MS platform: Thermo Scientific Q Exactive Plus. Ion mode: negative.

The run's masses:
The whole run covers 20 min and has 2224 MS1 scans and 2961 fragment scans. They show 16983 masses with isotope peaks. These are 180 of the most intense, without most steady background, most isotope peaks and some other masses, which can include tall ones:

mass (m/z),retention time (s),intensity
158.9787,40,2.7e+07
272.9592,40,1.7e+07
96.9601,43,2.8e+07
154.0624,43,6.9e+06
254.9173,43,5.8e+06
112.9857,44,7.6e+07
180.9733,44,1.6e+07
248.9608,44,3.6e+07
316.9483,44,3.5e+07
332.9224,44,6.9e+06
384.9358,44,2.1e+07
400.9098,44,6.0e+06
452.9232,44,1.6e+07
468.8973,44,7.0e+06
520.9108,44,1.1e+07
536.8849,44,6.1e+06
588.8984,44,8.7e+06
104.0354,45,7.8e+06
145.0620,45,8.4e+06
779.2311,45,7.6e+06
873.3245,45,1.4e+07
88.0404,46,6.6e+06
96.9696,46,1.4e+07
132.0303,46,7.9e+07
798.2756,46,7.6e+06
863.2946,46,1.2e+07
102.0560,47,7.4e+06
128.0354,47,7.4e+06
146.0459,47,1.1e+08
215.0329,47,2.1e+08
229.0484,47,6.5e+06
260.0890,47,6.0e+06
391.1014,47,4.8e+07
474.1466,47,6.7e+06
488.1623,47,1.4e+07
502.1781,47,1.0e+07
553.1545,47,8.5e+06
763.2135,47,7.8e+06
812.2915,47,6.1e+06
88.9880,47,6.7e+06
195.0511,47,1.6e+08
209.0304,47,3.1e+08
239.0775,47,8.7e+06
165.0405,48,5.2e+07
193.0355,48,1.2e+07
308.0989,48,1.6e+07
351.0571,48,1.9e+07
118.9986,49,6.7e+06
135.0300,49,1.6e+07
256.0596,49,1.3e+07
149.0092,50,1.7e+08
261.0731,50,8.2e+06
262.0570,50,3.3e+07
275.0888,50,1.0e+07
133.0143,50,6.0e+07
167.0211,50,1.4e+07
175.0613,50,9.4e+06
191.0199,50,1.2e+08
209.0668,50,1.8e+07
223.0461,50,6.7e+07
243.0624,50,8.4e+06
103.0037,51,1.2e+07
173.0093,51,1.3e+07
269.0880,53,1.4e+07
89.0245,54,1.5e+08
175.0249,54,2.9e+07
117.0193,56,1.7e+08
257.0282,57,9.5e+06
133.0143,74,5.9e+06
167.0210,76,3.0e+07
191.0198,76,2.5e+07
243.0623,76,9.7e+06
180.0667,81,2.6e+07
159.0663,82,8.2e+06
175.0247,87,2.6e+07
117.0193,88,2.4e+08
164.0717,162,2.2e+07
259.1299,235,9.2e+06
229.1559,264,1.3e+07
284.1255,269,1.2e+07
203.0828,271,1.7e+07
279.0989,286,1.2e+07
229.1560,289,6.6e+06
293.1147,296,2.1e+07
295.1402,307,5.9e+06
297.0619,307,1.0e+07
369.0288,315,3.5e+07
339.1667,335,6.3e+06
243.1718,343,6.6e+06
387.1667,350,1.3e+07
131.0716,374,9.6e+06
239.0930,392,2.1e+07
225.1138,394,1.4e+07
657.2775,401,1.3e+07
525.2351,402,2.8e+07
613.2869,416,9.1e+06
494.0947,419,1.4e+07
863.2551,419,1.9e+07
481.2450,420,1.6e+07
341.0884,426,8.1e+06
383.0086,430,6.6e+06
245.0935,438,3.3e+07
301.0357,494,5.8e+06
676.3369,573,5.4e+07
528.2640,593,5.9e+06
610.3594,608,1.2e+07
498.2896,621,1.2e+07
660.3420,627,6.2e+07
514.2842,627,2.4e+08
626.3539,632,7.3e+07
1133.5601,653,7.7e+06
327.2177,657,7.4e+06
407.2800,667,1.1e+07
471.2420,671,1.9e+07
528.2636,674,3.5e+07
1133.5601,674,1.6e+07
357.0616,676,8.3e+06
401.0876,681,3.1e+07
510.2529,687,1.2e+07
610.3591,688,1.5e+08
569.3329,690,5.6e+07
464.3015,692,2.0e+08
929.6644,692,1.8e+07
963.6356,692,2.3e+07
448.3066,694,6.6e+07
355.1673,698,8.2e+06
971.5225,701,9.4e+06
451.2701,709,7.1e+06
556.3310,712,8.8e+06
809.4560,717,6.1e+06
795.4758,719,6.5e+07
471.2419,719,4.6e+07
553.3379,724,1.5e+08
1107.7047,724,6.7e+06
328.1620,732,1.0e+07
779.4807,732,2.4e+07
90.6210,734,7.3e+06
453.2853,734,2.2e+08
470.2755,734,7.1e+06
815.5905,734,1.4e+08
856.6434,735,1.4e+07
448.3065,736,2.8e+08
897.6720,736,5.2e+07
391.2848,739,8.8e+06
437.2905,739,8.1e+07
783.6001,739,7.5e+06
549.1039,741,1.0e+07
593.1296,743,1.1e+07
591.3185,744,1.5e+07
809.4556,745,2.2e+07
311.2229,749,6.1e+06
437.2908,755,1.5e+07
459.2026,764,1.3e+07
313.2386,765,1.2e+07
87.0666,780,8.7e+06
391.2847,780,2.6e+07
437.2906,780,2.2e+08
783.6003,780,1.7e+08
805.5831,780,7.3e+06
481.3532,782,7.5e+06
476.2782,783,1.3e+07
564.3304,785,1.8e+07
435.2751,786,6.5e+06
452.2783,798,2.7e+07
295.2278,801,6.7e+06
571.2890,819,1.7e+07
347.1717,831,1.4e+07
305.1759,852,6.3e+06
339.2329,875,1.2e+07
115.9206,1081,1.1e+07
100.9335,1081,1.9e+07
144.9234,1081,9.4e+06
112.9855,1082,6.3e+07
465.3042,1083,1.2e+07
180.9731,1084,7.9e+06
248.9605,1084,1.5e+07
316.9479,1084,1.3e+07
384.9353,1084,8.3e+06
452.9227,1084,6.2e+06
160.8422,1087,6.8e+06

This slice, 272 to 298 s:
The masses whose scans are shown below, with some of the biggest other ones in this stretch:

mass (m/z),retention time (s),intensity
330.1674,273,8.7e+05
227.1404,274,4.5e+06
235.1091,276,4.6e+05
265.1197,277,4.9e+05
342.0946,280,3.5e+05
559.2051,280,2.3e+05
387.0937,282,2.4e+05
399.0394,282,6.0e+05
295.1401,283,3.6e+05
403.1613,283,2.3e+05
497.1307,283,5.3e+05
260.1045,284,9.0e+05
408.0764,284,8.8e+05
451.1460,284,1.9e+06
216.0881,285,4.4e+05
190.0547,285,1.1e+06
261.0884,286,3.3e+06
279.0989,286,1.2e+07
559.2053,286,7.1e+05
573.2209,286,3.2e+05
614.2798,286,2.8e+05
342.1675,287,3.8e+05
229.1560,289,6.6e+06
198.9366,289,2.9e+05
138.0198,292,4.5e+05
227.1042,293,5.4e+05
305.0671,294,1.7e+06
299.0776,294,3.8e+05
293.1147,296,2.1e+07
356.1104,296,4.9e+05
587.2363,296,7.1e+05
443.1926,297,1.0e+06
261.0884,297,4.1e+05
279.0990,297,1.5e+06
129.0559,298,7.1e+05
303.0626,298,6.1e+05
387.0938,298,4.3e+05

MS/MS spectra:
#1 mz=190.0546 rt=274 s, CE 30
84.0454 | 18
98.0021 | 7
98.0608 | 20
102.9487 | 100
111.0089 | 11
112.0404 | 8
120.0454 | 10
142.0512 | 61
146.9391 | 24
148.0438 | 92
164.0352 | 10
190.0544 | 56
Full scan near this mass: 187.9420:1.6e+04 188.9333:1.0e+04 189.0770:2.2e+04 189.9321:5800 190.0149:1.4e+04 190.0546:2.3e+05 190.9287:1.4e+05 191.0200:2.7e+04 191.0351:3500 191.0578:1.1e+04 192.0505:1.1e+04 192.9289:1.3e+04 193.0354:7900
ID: The ion is C7H12NO3S-. Class: Carboxylic acids and derivatives.
Peaks: 190.0544 C7H12NO3S- (precursor); 148.0438 C5H10NO2S- (loss of C2H2O); 142.0512 C6H8NO3- (loss of CH4S); 120.0454 C7H6NO-; 112.0404 C5H6NO2- (loss of C2H6OS); 111.0089 C5H3O3-; 98.0608 C5H8NO- (loss of C2H4O2S); 84.0454 C4H6NO-

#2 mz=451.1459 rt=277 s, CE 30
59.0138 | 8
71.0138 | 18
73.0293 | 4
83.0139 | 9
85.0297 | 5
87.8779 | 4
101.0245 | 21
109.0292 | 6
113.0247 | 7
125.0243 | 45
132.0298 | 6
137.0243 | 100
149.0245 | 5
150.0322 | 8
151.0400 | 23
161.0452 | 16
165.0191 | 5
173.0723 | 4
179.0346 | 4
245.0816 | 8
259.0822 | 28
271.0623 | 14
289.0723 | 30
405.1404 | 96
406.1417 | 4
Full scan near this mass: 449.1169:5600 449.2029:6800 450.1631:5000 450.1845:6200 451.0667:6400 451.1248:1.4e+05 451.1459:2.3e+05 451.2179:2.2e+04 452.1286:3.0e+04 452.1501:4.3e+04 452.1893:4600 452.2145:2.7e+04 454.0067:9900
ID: Ion formula probably C18H27O13-.
Peaks: 405.1404 C17H25O11- (loss of CH2O2); 289.0723 C15H13O6-; 259.0822 C11H15O7-; 245.0816 C14H13O4-; 179.0346 C9H7O4-; 165.0191 C8H5O4-; 161.0452 C6H9O5-; 151.0400 C8H7O3-; 149.0245 C8H5O3-; 137.0243 C7H5O3-; 125.0243 C6H5O3-; 113.0247 C5H5O3-; 109.0292 C6H5O2-; 101.0245 C4H5O3-; 85.0297 C4H5O2-; 83.0139 C4H3O2-; 73.0293 C3H5O2-; 71.0138 C3H3O2-; 59.0138 C2H3O2-

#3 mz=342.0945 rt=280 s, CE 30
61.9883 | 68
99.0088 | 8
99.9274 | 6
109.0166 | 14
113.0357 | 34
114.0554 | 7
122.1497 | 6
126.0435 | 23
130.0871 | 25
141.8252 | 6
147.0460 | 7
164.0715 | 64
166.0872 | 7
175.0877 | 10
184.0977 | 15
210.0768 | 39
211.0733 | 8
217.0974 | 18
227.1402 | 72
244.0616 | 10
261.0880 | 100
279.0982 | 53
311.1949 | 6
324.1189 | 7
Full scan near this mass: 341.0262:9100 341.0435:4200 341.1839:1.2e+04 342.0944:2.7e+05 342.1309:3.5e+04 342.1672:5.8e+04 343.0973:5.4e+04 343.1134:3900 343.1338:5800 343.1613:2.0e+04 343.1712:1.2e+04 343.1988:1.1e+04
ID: Ion formula probably C13H16N3O8-. This ion alone may not settle the call.
Peaks: 217.0974 C12H13N2O2-; 211.0733 C9H11N2O4-; 210.0768 C10H12NO4-; 184.0977 C9H14NO3-; 175.0877 C10H11N2O-; 166.0872 C9H12NO2-; 164.0715 C9H10NO2-; 147.0460 C9H7O2-; 130.0871 C6H12NO2-; 126.0435 C5H6N2O2-•; 114.0554 C5H8NO2-; 113.0357 C4H5N2O2-; 109.0166 C5H3NO2-•; 99.0088 C4H3O3-

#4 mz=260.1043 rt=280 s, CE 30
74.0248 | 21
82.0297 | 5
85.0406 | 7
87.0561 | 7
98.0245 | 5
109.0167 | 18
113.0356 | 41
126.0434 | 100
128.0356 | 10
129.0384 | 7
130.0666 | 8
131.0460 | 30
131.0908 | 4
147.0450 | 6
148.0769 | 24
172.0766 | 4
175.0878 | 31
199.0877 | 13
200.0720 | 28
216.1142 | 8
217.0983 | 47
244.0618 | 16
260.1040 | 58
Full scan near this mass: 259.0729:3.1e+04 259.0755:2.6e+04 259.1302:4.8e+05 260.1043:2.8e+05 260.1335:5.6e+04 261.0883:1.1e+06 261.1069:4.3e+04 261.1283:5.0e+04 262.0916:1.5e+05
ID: Tentatively Trp-gly, NC(Cc1c[nH]c2ccccc12)C(=O)NCC(=O)O or a related isomer (C13H15N3O3, [M-H]-). Class: Carboxylic acids and derivatives.
Candidates for C13H15N3O3 [M-H]-, with the chance of each: Trp-gly, NC(Cc1c[nH]c2ccccc12)C(=O)NCC(=O)O, p=36%; Glycyl-tryptophan, NCC(=O)NC(Cc1c[nH]c2ccccc12)C(=O)O, p=17%; none of these, p=47%
Peaks: 260.1040 C13H14N3O3- (precursor); 217.0983 C12H13N2O2- (loss of HNCO); 216.1142 C12H14N3O- (loss of CO2); 200.0720 C12H10NO2- (loss of CH4N2O); 199.0877 C12H11N2O- (loss of CH3NO2); 175.0878 C10H11N2O- (loss of C3H3NO2); 172.0766 C11H10NO- (loss of C2H4N2O2); 148.0769 C9H10NO-; 147.0450 C9H7O2-; 131.0460 C4H7N2O3-; 130.0666 C9H8N-; 128.0356 C5H6NO3-; 126.0434 C5H6N2O2-•; 113.0356 C4H5N2O2-; 109.0167 C5H3NO2-•; 98.0245 C4H4NO2-; 87.0561 C3H7N2O-; 85.0406 C3H5N2O-; 82.0297 C4H4NO-; 74.0248 C2H4NO2-

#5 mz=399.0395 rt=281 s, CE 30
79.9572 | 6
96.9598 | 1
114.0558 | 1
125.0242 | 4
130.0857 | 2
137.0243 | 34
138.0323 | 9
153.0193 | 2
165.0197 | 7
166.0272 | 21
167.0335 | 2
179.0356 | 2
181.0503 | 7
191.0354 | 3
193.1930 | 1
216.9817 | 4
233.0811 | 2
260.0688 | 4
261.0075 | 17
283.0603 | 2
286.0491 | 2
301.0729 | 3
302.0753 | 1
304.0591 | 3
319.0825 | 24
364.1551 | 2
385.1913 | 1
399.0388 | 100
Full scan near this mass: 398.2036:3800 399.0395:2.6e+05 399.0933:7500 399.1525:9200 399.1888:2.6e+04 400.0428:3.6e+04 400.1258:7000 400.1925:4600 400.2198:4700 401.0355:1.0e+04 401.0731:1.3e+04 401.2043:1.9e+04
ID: Tentatively COc1c(O)cc(C2Oc3cc(O)cc(O)c3CC2O)cc1OS(=O)(=O)O or a related isomer (C16H16O10S, [M-H]-). Class: Flavonoids.
Candidates for C16H16O10S [M-H]-, with the chance of each: COc1c(O)cc(C2Oc3cc(O)cc(O)c3CC2O)cc1OS(=O)(=O)O, p=18%; none of these, p=82%
Peaks: 399.0388 C16H15O10S- (precursor); 319.0825 C16H15O7- (loss of SO3); 261.0075 C9H9O7S-; 260.0688 C14H12O5-•; 233.0811 C13H13O4-; 216.9817 C7H5O6S-; 191.0354 C10H7O4-; 181.0503 C9H9O4-; 179.0356 C9H7O4-; 166.0272 C8H6O4-•; 165.0197 C8H5O4-; 153.0193 C7H5O4-; 138.0323 C7H6O3-•; 137.0243 C7H5O3-; 125.0242 C6H5O3-; 96.9598 HO4S-

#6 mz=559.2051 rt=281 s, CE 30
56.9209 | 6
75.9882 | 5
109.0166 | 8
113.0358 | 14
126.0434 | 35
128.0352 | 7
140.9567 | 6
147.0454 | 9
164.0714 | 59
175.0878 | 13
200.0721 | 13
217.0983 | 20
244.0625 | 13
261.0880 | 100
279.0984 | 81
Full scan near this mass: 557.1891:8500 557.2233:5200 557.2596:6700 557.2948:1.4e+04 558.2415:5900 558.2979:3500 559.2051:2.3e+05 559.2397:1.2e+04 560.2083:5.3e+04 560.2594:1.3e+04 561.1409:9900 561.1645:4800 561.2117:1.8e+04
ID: The ion is C26H31N4O10-. Class: Carboxylic acids and derivatives.
Peaks: 279.0984 C13H15N2O5-; 261.0880 C13H13N2O4-; 244.0625 C13H10NO4-; 217.0983 C12H13N2O2-; 200.0721 C12H10NO2-; 175.0878 C10H11N2O-; 164.0714 C9H10NO2-; 147.0454 C9H7O2-; 128.0352 C5H6NO3-; 126.0434 C5H6N2O2-•; 113.0358 C4H5N2O2-

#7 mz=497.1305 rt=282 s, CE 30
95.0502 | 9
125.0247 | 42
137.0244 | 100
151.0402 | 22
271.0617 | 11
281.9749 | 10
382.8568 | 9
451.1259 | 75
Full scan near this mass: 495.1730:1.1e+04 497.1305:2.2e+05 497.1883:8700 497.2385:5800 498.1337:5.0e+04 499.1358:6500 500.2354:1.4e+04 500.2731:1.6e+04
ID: [M+HCOO]- of C21H24O11. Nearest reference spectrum Catechin 3-O-glucose, OCC1OC(OC2Cc3c(O)cc(O)cc3OC2c2ccc(O)c(O)c2)C(O)C(O)C1O; the fit is partial, so an isomer is as likely. (Phenylpropanoids and polyketides / Flavonoids).
Peaks: 451.1259 C21H23O11- (loss of CH2O2); 271.0617 C15H11O5-; 151.0402 C8H7O3-; 137.0244 C7H5O3-; 125.0247 C6H5O3-

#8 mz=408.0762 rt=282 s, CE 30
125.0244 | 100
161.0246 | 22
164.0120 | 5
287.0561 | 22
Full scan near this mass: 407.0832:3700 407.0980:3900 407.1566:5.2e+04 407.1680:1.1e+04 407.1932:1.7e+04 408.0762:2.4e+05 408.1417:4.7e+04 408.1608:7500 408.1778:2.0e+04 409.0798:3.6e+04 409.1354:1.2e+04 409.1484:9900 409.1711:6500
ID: Ion C18H18NO8S-, likely [M-H]- of C18H19NO8S; structure open.
Peaks: 287.0561 C15H11O6-; 161.0246 C9H5O3-; 125.0244 C6H5O3-

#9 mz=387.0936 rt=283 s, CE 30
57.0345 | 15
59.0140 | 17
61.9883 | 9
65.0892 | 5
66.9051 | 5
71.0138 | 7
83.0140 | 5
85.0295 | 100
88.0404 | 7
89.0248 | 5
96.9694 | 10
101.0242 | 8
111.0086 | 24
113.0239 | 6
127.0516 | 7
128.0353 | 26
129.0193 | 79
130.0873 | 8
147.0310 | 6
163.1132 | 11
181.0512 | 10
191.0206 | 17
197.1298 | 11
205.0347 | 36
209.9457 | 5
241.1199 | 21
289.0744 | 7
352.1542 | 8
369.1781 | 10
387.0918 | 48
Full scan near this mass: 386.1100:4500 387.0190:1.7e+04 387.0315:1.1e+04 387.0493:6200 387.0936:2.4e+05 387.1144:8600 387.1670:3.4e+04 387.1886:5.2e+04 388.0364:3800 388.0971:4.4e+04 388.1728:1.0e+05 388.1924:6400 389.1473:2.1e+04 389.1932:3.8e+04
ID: Ion formula probably C16H19O11-.
Peaks: 387.0918 C16H19O11- (precursor); 205.0347 C7H9O7-; 191.0206 C6H7O7-; 181.0512 C9H9O4-; 163.1132 C11H15O-; 129.0193 C5H5O4-; 113.0239 C5H5O3-; 111.0086 C5H3O3-; 101.0242 C4H5O3-; 89.0248 C3H5O3-; 85.0295 C4H5O2-; 83.0140 C4H3O2-; 71.0138 C3H3O2-; 59.0140 C2H3O2-; 57.0345 C3H5O-

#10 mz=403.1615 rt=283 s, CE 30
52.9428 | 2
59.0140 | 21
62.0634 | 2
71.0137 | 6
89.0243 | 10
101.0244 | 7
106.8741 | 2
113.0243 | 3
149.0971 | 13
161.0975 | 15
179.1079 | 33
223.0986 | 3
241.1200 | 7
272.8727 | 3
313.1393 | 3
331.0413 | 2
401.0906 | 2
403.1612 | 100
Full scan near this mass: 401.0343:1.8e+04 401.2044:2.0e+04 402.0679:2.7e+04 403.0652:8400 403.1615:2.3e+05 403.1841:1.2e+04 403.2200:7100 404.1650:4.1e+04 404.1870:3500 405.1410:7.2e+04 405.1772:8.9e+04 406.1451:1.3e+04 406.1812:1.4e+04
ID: Ion C18H27O10-, likely [M-H]- of C18H28O10; structure open.
Candidates for C18H28O10 [M-H]-, with the chance of each: CC(=CC=CCC(C)C(CC(=O)O)OC1OC(CO)C(O)C(O)C1O)C(=O)O, p=10%; CC(=CC=CCC(C)C(O)CC(=O)O)C(=O)OC1OC(CO)C(O)C(O)C1O, p=10%; none of these, p=80%
Peaks: 403.1612 C18H27O10- (precursor); 179.1079 C11H15O2-; 161.0975 C11H13O-; 149.0971 C10H13O-; 113.0243 C5H5O3-; 101.0244 C4H5O3-; 89.0243 C3H5O3-; 71.0137 C3H3O2-; 59.0140 C2H3O2-

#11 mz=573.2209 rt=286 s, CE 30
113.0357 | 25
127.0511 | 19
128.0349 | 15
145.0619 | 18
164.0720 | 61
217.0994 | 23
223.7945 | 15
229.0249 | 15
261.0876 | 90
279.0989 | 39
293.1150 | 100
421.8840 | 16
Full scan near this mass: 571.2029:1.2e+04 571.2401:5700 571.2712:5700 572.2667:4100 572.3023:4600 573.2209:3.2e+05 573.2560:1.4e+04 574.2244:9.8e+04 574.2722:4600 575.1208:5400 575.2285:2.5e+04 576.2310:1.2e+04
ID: Ion formula probably C27H33N4O10-.
Peaks: 293.1150 C14H17N2O5-; 279.0989 C13H15N2O5-; 261.0876 C13H13N2O4-; 164.0720 C9H10NO2-; 145.0619 C5H9N2O3-; 128.0349 C5H6NO3-; 127.0511 C5H7N2O2-; 113.0357 C4H5N2O2-

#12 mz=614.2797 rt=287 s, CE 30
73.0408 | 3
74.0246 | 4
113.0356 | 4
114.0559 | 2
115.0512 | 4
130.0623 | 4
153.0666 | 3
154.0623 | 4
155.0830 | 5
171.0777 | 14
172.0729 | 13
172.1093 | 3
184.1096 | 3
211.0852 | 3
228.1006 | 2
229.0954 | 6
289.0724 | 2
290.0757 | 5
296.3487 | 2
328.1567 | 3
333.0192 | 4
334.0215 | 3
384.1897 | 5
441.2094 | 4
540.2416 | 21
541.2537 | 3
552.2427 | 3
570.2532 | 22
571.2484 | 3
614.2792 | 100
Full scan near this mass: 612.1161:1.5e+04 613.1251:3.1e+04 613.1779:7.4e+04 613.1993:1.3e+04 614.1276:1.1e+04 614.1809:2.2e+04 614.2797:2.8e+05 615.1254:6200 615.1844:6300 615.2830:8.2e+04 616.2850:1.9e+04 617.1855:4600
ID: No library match. Formula: undetermined. Low-mass fragments fit 172.1093 C7H14N3O2-, 172.0729 C6H10N3O3-, 171.0777 C7H11N2O3-, 155.0830 C7H11N2O2-, 154.0623 C6H8N3O2-, 153.0666 C7H9N2O2-, 115.0512 C4H7N2O2-, 114.0559 C5H8NO2-, 113.0356 C4H5N2O2-, 74.0246 C2H4NO2-, 73.0408 C2H5N2O-. Possible markers: 74.0246 (glycinate).

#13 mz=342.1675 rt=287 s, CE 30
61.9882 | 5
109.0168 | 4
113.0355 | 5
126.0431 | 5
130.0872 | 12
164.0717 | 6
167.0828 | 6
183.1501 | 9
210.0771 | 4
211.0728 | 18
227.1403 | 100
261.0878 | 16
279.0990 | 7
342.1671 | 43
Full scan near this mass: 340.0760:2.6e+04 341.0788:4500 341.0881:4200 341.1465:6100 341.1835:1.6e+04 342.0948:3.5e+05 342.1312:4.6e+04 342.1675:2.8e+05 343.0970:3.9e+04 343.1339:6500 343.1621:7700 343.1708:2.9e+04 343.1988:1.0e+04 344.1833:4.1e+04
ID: Ion C15H24N3O6-, likely [M-H]- of C15H25N3O6; structure open.
Candidates for C15H25N3O6 [M-H]-, with the chance of each: Asp-Pro-Ile, CCC(C)C(NC(=O)C1CCCN1C(=O)C(N)CC(=O)O)C(=O)O, p=8%; Asp-Pro-Leu, CC(C)CC(NC(=O)C1CCCN1C(=O)C(N)CC(=O)O)C(=O)O, p=7%; none of these, p=85%
Peaks: 342.1671 C15H24N3O6- (precursor); 279.0990 C13H15N2O5-; 261.0878 C13H13N2O4-; 227.1403 C11H19N2O3-; 211.0728 C9H11N2O4-; 210.0771 C10H12NO4-; 183.1501 C10H19N2O-; 167.0828 C8H11N2O2-; 164.0717 C9H10NO2-; 130.0872 C6H12NO2-; 113.0355 C4H5N2O2-

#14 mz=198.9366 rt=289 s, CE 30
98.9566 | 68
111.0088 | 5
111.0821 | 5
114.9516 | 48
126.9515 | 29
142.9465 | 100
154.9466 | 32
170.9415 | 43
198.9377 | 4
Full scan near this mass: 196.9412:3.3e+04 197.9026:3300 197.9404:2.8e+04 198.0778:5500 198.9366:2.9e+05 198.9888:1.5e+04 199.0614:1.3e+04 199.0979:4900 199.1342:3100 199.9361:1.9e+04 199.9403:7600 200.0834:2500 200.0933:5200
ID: Likely inorganic or metal-containing ion.

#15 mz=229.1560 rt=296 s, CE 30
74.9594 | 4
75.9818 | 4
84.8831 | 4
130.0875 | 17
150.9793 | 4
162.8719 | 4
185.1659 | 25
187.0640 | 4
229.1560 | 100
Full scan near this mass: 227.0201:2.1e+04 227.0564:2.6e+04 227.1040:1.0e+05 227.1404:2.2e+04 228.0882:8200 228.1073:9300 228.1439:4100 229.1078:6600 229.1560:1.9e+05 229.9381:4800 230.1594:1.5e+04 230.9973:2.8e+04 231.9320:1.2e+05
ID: Ion C11H21N2O3-, likely [M-H]- of C11H22N2O3; structure open. Class: Carboxylic acids and derivatives.
Candidates for C11H22N2O3 [M-H]-, with the chance of each: Valylleucine, CC(C)CC(NC(=O)C(N)C(C)C)C(=O)O, p=44%; 2-(5-aminopentanoylamino)-4-methylpentanoic acid, CC(C)CC(NC(=O)CCCCN)C(=O)O, p=11%; none of these, p=45%
Peaks: 229.1560 C11H21N2O3- (precursor); 185.1659 C10H21N2O- (loss of CO2); 130.0875 C6H12NO2- (loss of C5H9NO)

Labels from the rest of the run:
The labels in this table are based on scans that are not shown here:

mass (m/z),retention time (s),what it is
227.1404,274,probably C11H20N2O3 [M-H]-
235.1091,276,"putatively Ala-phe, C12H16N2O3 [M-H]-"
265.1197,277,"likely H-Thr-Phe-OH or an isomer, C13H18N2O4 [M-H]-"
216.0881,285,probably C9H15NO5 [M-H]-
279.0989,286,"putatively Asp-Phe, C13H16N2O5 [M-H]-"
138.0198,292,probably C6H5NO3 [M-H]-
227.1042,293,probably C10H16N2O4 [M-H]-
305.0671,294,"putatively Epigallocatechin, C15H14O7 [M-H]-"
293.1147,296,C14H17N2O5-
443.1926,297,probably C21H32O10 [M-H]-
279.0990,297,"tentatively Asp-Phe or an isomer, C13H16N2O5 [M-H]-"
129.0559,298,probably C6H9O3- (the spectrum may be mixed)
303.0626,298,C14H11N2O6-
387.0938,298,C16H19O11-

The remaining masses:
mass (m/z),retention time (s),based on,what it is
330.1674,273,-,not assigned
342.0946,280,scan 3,tentatively C13H16N3O8-
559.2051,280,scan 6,C26H31N4O10-
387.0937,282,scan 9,tentatively C16H19O11-
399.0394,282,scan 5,"tentatively COc1c(O)cc(C2Oc3cc(O)cc(O)c3CC2O)cc1OS(=O)(=O)O or an isomer, C16H16O10S [M-H]-"
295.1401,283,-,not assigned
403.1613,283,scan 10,probably C18H28O10 [M-H]-
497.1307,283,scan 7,"tentatively Catechin 3-O-glucose or an isomer, C21H24O11 [M+HCOO]-"
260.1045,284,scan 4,"tentatively Trp-gly or an isomer, C13H15N3O3 [M-H]-"
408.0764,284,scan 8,probably C18H19NO8S [M-H]-
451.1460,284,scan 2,tentatively C18H27O13-
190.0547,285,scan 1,C7H12NO3S-
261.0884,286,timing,probably [M-H-H2O]- of the molecule that gives 279.0989 (putatively Asp-Phe)
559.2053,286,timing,probably [2M-H]- of the molecule that gives 279.0989 (putatively Asp-Phe)
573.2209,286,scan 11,tentatively C27H33N4O10-
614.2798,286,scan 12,not assigned
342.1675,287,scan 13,probably C15H25N3O6 [M-H]-
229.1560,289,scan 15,probably C11H22N2O3 [M-H]-
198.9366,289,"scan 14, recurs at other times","probably an inorganic or metal-containing ion (perhaps background, or a peak's tail)"
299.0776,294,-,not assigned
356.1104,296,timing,probably [M+NO3]- of the molecule that gives 293.1147 (C14H18N2O5)
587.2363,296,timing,probably [2M-H]- of the molecule that gives 293.1147 (C14H18N2O5)
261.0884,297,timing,probably [M-H-H2O]- of the molecule that gives 279.0990 (tentatively Asp-Phe or an isomer)

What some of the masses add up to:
- At 286 s, 3 masses probably come from one molecule, putatively Asp-Phe (C13H16N2O5): 279.0989 [M-H]-, 261.0884 [M-H-H2O]- and 559.2053 [2M-H]-.
- At 296 s, 3 masses probably come from one molecule, C14H18N2O5: 293.1147 [M-H]-, 356.1104 [M+NO3]- and 587.2363 [2M-H]-.
- At 297 s, 2 masses probably come from one molecule, tentatively Asp-Phe or an isomer (C13H16N2O5): 279.0990 [M-H]- and 261.0884 [M-H-H2O]-.